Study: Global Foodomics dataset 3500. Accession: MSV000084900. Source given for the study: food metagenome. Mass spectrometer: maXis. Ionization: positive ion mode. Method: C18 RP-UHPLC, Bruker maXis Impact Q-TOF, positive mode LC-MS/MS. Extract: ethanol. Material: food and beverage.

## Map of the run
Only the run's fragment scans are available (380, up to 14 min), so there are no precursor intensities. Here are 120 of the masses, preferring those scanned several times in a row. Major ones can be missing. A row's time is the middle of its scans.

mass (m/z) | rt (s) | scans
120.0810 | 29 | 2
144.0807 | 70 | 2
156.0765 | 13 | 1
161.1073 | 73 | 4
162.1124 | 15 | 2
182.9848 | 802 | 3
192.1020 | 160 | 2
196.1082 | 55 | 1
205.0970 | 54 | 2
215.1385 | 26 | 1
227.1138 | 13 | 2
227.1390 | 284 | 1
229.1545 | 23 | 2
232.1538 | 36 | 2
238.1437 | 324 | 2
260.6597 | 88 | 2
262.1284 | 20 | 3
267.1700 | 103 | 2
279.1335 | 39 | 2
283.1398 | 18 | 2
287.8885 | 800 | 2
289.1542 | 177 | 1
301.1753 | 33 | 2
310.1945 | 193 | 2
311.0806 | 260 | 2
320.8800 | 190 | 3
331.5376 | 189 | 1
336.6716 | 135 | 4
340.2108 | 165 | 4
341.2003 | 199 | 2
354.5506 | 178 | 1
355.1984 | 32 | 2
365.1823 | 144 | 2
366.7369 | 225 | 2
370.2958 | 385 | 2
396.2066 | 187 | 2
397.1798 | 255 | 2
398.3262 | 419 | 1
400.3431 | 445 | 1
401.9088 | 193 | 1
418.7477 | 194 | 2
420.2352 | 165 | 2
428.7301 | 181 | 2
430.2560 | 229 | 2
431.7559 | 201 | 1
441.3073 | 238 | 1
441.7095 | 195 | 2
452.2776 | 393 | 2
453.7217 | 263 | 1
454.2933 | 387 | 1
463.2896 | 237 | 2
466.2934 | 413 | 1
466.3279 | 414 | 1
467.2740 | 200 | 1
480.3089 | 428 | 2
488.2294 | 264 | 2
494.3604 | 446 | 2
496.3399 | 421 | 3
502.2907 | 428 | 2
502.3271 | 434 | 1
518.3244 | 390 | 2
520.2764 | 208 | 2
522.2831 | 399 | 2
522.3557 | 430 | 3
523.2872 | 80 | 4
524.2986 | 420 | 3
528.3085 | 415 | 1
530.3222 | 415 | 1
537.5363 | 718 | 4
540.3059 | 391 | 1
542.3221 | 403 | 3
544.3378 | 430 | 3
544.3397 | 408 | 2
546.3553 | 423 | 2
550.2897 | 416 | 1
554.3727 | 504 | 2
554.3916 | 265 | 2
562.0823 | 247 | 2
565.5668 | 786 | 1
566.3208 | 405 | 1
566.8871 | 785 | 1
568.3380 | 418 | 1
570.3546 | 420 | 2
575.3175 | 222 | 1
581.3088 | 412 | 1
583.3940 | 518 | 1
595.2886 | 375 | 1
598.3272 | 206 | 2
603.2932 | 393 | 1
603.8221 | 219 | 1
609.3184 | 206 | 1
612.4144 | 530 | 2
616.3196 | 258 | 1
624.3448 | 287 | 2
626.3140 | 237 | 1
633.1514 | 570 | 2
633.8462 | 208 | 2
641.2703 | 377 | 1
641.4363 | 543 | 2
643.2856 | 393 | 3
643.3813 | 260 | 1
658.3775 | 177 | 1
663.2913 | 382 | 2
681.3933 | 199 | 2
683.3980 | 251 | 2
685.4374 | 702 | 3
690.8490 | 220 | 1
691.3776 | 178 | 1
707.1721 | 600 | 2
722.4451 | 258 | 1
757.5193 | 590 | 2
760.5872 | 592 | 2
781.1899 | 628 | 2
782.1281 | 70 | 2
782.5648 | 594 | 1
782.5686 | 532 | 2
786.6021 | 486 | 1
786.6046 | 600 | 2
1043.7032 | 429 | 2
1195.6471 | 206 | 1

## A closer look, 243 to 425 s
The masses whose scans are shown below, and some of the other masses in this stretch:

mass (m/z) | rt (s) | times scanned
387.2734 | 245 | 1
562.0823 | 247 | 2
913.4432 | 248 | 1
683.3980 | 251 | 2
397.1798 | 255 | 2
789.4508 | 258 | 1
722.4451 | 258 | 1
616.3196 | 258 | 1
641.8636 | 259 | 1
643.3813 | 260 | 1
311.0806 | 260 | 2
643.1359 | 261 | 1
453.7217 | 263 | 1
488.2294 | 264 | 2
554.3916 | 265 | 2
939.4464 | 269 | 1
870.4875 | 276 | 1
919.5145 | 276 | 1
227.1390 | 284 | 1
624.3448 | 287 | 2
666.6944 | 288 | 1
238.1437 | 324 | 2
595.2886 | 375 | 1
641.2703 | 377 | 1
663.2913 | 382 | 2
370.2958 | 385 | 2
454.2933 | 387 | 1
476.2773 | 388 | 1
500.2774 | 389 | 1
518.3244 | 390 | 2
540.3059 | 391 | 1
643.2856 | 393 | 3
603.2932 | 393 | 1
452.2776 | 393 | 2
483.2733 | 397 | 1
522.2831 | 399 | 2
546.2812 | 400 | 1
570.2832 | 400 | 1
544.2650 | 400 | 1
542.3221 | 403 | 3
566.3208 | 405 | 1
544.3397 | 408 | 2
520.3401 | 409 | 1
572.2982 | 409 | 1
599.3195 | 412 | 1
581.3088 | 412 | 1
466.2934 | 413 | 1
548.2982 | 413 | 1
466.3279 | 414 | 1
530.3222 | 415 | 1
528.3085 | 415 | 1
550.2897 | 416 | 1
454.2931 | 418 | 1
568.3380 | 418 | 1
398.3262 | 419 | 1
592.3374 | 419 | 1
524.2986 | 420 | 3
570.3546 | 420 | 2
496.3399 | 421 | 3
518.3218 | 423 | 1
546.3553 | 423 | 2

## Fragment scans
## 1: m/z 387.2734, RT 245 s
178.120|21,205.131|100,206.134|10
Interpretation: Ion formula probably C20H36N4NaO2+. A better scan would help confirm this.

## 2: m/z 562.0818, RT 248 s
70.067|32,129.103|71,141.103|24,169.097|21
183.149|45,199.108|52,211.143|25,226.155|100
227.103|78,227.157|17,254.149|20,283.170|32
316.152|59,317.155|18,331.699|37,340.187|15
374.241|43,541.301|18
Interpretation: Fragments with one fitting formula: 141.103 C7H13N2O+, 129.103 C6H13N2O+.

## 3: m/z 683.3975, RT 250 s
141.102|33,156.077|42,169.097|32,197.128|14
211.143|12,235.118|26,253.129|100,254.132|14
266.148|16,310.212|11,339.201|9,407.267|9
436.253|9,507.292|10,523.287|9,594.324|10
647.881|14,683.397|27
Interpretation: Fragments with one fitting formula: 156.077 C6H10N3O2+.

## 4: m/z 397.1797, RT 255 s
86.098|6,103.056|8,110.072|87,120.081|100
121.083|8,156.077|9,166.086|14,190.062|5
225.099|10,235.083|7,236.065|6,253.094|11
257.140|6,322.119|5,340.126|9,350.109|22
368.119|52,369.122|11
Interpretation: Fragments with one fitting formula: 156.077 C6H10N3O2+, 120.081 C8H10N+, 110.072 C5H8N3+.

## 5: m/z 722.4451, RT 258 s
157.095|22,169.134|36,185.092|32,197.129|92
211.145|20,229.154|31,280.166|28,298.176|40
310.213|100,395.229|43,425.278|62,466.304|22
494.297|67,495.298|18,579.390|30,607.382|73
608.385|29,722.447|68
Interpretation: Ion C35H60N7O9+, likely [M+H]+ of C35H59N7O9; structure open. Likely class: Polypeptides.
Peak formulas, by exact mass:
722.447: precursor
607.382: C30H51N6O7+
310.213: C16H28N3O3+
211.145: C11H19N2O2+
197.129: C10H17N2O2+
185.092: C6H11N5O2+•
169.134: C9H17N2O+

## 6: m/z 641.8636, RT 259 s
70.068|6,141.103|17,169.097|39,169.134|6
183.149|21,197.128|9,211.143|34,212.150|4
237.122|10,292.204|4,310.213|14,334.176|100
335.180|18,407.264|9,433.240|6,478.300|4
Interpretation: Fragments with one fitting formula: 169.134 C9H17N2O+, 141.103 C7H13N2O+.

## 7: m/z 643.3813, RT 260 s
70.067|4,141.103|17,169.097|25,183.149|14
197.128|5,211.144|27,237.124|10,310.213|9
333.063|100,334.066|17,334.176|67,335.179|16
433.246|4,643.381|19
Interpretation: Ion C33H51N6O7+, likely [M+H]+ of C33H50N6O7; structure open. Likely class: Polypeptides.
Peak formulas, by exact mass:
643.381: precursor
433.246: C22H33N4O5+
333.063: C17H9N4O4+
310.213: C16H28N3O3+
237.124: C12H17N2O3+
211.144: C11H19N2O2+
169.097: C6H11N5O+•
141.103: C7H13N2O+

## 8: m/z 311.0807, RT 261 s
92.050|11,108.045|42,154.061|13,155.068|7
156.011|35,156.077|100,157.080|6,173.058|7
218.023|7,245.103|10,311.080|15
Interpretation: [M+H]+ of C12H14N4O4S, probably Sulfadimethoxine, COc1cc(NS(=O)(=O)c2ccc(N)cc2)nc(OC)n1. Likely class: Benzene and substituted derivatives.
Possible structures for C12H14N4O4S [M+H]+ (probability):
79% Sulfadimethoxine, COc1cc(NS(=O)(=O)c2ccc(N)cc2)nc(OC)n1
9% sulphamoprine, COc1cc(OC)nc(NS(=O)(=O)c2ccc(N)cc2)n1
5% Sulfadoxine, COc1ncnc(NS(=O)(=O)c2ccc(N)cc2)c1OC
7% other
Peak formulas, by exact mass:
311.080: precursor
245.103: C12H13N4O2+ loss of H2O2S
218.023: C6H8N3O4S+ from *S(=O)(=O)Nc1cc(OC)nc(OC)n1
156.077: C6H10N3O2+ from *Nc1cc(OC)nc(OC)n1
156.011: C6H6NO2S+ from *S(=O)(=O)c1ccc(N)cc1
108.045: C6H6NO+
92.050: C6H6N+ from *c1ccc(N)cc1

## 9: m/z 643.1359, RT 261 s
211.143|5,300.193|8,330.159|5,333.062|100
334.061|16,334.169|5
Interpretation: Elutes with scan 8, and together they fit one molecule, C12H14N4O4S, as [M+H]+ there and [2M+Na]+ here. That would make the ion C24H28N8NaO8S2+.

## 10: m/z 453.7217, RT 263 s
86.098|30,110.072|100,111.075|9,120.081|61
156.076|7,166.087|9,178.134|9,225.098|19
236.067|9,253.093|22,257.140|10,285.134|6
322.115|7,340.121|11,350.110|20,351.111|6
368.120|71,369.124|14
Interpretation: Fragments with one fitting formula: 120.081 C8H10N+, 110.072 C5H8N3+.

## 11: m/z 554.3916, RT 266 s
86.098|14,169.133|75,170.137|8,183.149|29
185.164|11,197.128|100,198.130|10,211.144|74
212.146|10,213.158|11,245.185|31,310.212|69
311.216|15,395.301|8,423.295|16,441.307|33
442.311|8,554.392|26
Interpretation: Ion C28H52N5O6+, likely [M+H]+ of C28H51N5O6; structure open. Likely class: Polypeptides.
Peak formulas, by exact mass:
554.392: precursor
310.212: C16H28N3O3+
211.144: C11H19N2O2+
169.133: C9H17N2O+
86.098: C5H12N+

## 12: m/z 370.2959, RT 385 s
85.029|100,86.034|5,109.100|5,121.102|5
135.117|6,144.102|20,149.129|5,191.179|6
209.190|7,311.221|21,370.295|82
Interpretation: [M+H]+ of CAR 14:1, C21H39NO4 (rule-based lipid annotation).
Peak formulas, by exact mass:
370.295: precursor
144.102: C7H14NO2+
135.117: C10H15+
121.102: C9H13+
85.029: C4H5O2+

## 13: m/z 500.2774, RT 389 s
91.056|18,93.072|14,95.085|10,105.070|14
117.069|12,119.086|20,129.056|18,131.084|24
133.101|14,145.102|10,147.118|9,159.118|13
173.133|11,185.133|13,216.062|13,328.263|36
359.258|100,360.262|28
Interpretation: Lipid: LPE 20:5 (C25H42NO7P, [M+H]+).
Peak formulas, by exact mass:
185.133: C14H17+
173.133: C13H17+
159.118: C12H15+
147.118: C11H15+
145.102: C11H13+
133.101: C10H13+
129.056: C6H9O3+
119.086: C9H11+
105.070: C8H9+
95.085: C7H11+

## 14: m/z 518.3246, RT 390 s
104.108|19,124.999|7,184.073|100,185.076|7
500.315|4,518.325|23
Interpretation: Level 3: LPC 18:3 | C26H48NO7P | [M+H]+.
Peak formulas, by exact mass:
518.325: precursor
500.315: C26H47NO6P+ loss of H2O
184.073: C5H15NO4P+
124.999: C2H6O4P+
104.108: C5H14NO+

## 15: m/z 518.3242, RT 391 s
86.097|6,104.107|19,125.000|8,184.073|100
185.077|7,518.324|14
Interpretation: Fragments are those of a lysophosphatidylcholine. Mass fits LPC 18:3, C26H48NO7P, as [M+H]+.
Peak formulas, by exact mass:
518.324: precursor
184.073: C5H15NO4P+
125.000: C2H6O4P+
104.107: C5H14NO+
86.097: C5H12N+

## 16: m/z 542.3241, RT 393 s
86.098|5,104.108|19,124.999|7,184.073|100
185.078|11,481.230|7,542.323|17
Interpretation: [M+H]+ of LPC 20:5, C28H48NO7P (rule-based lipid annotation). The chain is known only by its carbons and double bonds.
Peak formulas, by exact mass:
542.323: precursor
124.999: C2H6O4P+
104.108: C5H14NO+
86.098: C5H12N+

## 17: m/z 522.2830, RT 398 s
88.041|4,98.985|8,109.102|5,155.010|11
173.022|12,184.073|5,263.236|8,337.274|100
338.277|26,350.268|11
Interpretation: Ion formula C24H45NO9P+; adduct and structure open. Likely class: Glycerophospholipids.
Peak formulas, by exact mass:
337.274: C21H37O3+
184.073: C5H15NO4P+
173.022: C3H10O6P+
155.010: C3H8O5P+
109.102: C8H13+
98.985: H4O4P+

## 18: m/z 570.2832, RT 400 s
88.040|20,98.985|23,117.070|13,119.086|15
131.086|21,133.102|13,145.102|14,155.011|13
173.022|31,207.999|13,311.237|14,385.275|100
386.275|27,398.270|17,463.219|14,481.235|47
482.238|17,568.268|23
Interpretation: [M+H]+ of C28H44NO9P. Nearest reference: LPS 22:6; the fit is partial. (lysophosphatidylserine).
Peak formulas, by exact mass:
385.275: C25H37O3+
311.237: C22H31O+
173.022: C3H10O6P+
155.011: C3H8O5P+
145.102: C11H13+
133.102: C10H13+
131.086: C10H11+
119.086: C9H11+
117.070: C9H9+
98.985: H4O4P+

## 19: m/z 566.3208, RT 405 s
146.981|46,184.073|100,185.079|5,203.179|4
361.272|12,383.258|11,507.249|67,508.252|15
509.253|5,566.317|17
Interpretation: Ion formula C28H50NNaO7P+; adduct and structure open. Likely class: Glycerophospholipids.
Peak formulas, by exact mass:
507.249: C25H41NaO7P+ loss of C3H9N
361.272: C21H38NaO3+
185.079: C7H14NaO4+

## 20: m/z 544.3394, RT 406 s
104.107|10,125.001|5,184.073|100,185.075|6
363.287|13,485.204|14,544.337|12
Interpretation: Level 3: LPC 20:4 | C28H50NO7P | [M+H]+. Double-bond position and branching are not determined.
Peak formulas, by exact mass:
544.337: precursor
125.001: C2H6O4P+
104.107: C5H14NO+

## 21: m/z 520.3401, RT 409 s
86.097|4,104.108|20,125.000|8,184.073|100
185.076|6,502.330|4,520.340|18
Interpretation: Level 3: LPC 18:2 | C26H50NO7P | [M+H]+. Double-bond position and branching are not determined.
Peak formulas, by exact mass:
520.340: precursor
502.330: C26H49NO6P+ loss of H2O
184.073: C5H15NO4P+
125.000: C2H6O4P+
104.108: C5H14NO+
86.097: C5H12N+

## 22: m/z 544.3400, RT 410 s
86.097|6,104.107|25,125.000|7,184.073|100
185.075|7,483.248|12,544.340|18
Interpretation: [M+H]+ of LPC 20:4, C28H50NO7P (rule-based lipid annotation). The chain is known only by its carbons and double bonds.
Peak formulas, by exact mass:
544.340: precursor
184.073: C5H15NO4P+
125.000: C2H6O4P+
104.107: C5H14NO+
86.097: C5H12N+

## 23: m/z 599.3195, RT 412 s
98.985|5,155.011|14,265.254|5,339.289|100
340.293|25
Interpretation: Ion C27H52O12P+, likely [M+H]+ of C27H51O12P; structure open. Likely class: Glycerophospholipids.
Peak formulas, by exact mass:
339.289: C21H39O3+
265.254: C18H33O+
155.011: C3H8O5P+
98.985: H4O4P+

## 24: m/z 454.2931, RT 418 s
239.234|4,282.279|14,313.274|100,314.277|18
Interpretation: Fragments are those of a lysophosphatidylethanolamine. Mass fits LPE 16:0, C21H44NO7P, as [M+H]+.
Peak formulas, by exact mass:
313.274: C19H37O3+
282.279: C18H36NO+

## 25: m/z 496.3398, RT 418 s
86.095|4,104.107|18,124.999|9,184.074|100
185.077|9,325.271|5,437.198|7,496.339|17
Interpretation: lysophosphatidylcholine; LPC 16:0; C24H50NO7P; [M+H]+.
Peak formulas, by exact mass:
496.339: precursor
184.074: C5H15NO4P+
104.107: C5H14NO+

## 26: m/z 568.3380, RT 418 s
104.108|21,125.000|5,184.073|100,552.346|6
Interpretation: Lipid: LPC 22:6 (C30H50NO7P, [M+H]+).
Peak formulas, by exact mass:
184.073: C5H15NO4P+
125.000: C2H6O4P+
104.108: C5H14NO+

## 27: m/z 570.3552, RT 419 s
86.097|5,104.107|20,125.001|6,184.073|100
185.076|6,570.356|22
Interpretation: LPC 22:5, C30H52NO7P, [M+H]+; lysophosphatidylcholine by its class-specific fragments.
Peak formulas, by exact mass:
570.356: precursor
184.073: C5H15NO4P+
125.001: C2H6O4P+
104.107: C5H14NO+
86.097: C5H12N+

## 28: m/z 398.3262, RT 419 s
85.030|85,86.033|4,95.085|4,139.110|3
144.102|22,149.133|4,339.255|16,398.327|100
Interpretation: Lipid: CAR 16:1 (C23H43NO4, [M+H]+).
Peak formulas, by exact mass:
398.327: precursor
339.255: C20H35O4+ loss of C3H9N
149.133: C11H17+
144.102: C7H14NO2+
95.085: C7H11+
85.030: C4H5O2+

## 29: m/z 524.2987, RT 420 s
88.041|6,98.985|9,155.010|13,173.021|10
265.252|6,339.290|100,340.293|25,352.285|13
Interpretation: Level 3: C24H46NO9P | [M+H]+ | LPS 18:1 or isomer. (lysophosphatidylserine).
Peak formulas, by exact mass:
352.285: C21H38NO3+
339.290: C21H39O3+
173.021: C3H10O6P+
155.010: C3H8O5P+
98.985: H4O4P+
88.041: C3H6NO2+

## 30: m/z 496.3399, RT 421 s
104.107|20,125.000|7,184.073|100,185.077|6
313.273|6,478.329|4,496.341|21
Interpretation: [M+H]+ of LPC 16:0, C24H50NO7P (rule-based lipid annotation). The spectrum gives chain length, not branching or attachment site.
Peak formulas, by exact mass:
496.341: precursor
478.329: C24H49NO6P+ loss of H2O
184.073: C5H15NO4P+
125.000: C2H6O4P+
104.107: C5H14NO+

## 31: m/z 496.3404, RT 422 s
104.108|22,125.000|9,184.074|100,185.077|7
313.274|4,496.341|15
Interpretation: Level 3: LPC 16:0 | C24H50NO7P | [M+H]+.
Peak formulas, by exact mass:
496.341: precursor
184.074: C5H15NO4P+
125.000: C2H6O4P+
104.108: C5H14NO+

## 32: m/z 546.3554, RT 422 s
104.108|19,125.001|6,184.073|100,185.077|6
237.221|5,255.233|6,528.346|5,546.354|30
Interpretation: lysophosphatidylcholine; LPC 20:3; C28H52NO7P; [M+H]+.
Peak formulas, by exact mass:
546.354: precursor
528.346: C28H51NO6P+ loss of H2O
255.233: C16H31O2+
125.001: C2H6O4P+
104.108: C5H14NO+

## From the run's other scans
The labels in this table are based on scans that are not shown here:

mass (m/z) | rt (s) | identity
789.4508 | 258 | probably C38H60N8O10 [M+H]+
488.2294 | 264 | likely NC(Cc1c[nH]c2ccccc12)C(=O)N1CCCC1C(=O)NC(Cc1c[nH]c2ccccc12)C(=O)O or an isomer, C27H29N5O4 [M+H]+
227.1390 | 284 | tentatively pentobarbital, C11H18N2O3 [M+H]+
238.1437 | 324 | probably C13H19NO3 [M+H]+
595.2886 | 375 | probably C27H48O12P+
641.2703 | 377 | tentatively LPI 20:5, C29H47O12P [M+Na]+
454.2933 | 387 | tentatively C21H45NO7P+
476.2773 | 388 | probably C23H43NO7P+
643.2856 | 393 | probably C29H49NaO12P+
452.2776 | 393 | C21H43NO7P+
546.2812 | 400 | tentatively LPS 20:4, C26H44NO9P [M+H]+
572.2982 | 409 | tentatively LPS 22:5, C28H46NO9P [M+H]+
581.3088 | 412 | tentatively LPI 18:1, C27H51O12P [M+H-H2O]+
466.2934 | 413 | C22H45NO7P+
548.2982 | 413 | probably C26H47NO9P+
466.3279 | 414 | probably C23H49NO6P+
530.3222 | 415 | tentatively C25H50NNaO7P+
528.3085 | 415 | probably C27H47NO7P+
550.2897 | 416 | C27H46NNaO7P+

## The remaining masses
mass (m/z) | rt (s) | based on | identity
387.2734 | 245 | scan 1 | tentatively C20H36N4NaO2+
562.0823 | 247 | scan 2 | unassigned
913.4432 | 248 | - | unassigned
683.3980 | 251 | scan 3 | unassigned
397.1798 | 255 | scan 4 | unassigned
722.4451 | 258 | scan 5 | probably C35H59N7O9 [M+H]+
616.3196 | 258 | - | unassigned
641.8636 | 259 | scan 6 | unassigned
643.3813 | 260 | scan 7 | probably C33H50N6O7 [M+H]+
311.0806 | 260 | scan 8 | likely Sulfadimethoxine, C12H14N4O4S [M+H]+, often an added standard
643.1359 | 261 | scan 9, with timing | probably [2M+Na]+ of the molecule that gives 311.0806 (likely Sulfadimethoxine), often an added standard
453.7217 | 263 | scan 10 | unassigned
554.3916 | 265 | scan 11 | probably C28H51N5O6 [M+H]+
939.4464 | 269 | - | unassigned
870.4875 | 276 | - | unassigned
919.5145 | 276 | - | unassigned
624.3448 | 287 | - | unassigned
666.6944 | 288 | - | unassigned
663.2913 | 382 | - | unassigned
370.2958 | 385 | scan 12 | CAR 14:1, C21H39NO4 [M+H]+
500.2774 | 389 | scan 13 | LPE 20:5, C25H42NO7P [M+H]+
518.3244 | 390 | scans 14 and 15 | LPC 18:3, C26H48NO7P [M+H]+
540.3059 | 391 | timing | probably [M+Na]+ of the molecule that gives 518.3244 (LPC 18:3)
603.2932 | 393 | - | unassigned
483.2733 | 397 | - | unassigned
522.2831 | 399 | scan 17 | C24H45NO9P+
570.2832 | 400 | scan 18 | tentatively LPS 22:6 or an isomer, C28H44NO9P [M+H]+
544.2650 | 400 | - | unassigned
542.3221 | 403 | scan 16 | LPC 20:5, C28H48NO7P [M+H]+
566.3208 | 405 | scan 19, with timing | probably [M+Na]+ of the molecule that gives 544.3397 (LPC 20:4)
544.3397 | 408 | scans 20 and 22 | LPC 20:4, C28H50NO7P [M+H]+
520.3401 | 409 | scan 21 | LPC 18:2, C26H50NO7P [M+H]+
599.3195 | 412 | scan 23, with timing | probably [M+H]+ of the molecule that gives 581.3088 (tentatively LPI 18:1)
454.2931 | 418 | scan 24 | LPE 16:0, C21H44NO7P [M+H]+
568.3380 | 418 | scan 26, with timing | LPC 22:6, C30H50NO7P [M+H]+, though it may just be [M+Na]+ of the molecule that gives 546.3553 (LPC 20:3)
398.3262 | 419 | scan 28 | CAR 16:1, C23H43NO4 [M+H]+
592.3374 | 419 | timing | probably [M+Na]+ of the molecule that gives 570.3546 (LPC 22:5)
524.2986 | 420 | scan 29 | tentatively LPS 18:1 or an isomer, C24H46NO9P [M+H]+
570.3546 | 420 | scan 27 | LPC 22:5, C30H52NO7P [M+H]+
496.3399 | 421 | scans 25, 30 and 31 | LPC 16:0, C24H50NO7P [M+H]+
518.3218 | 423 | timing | probably [M+Na]+ of the molecule that gives 496.3399 (LPC 16:0)
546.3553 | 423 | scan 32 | LPC 20:3, C28H52NO7P [M+H]+

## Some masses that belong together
- At 260 s, 2 masses probably come from one molecule, likely Sulfadimethoxine (C12H14N4O4S), often an added standard: 311.0806 [M+H]+ and 643.1359 [2M+Na]+.
- At 390 s, 2 masses probably come from one molecule, LPC 18:3 (C26H48NO7P): 518.3244 [M+H]+ and 540.3059 [M+Na]+.
- At 408 s, 2 masses probably come from one molecule, LPC 20:4 (C28H50NO7P): 544.3397 [M+H]+ and 566.3208 [M+Na]+.
- At 412 s, 2 masses probably come from one molecule, tentatively LPI 18:1 (C27H51O12P): 581.3088 [M+H-H2O]+ and 599.3195 [M+H]+.
- At 420 s, 2 masses probably come from one molecule, LPC 22:5 (C30H52NO7P): 570.3546 [M+H]+ and 592.3374 [M+Na]+.
- At 421 s, 2 masses probably come from one molecule, LPC 16:0 (C24H50NO7P): 496.3399 [M+H]+ and 518.3218 [M+Na]+.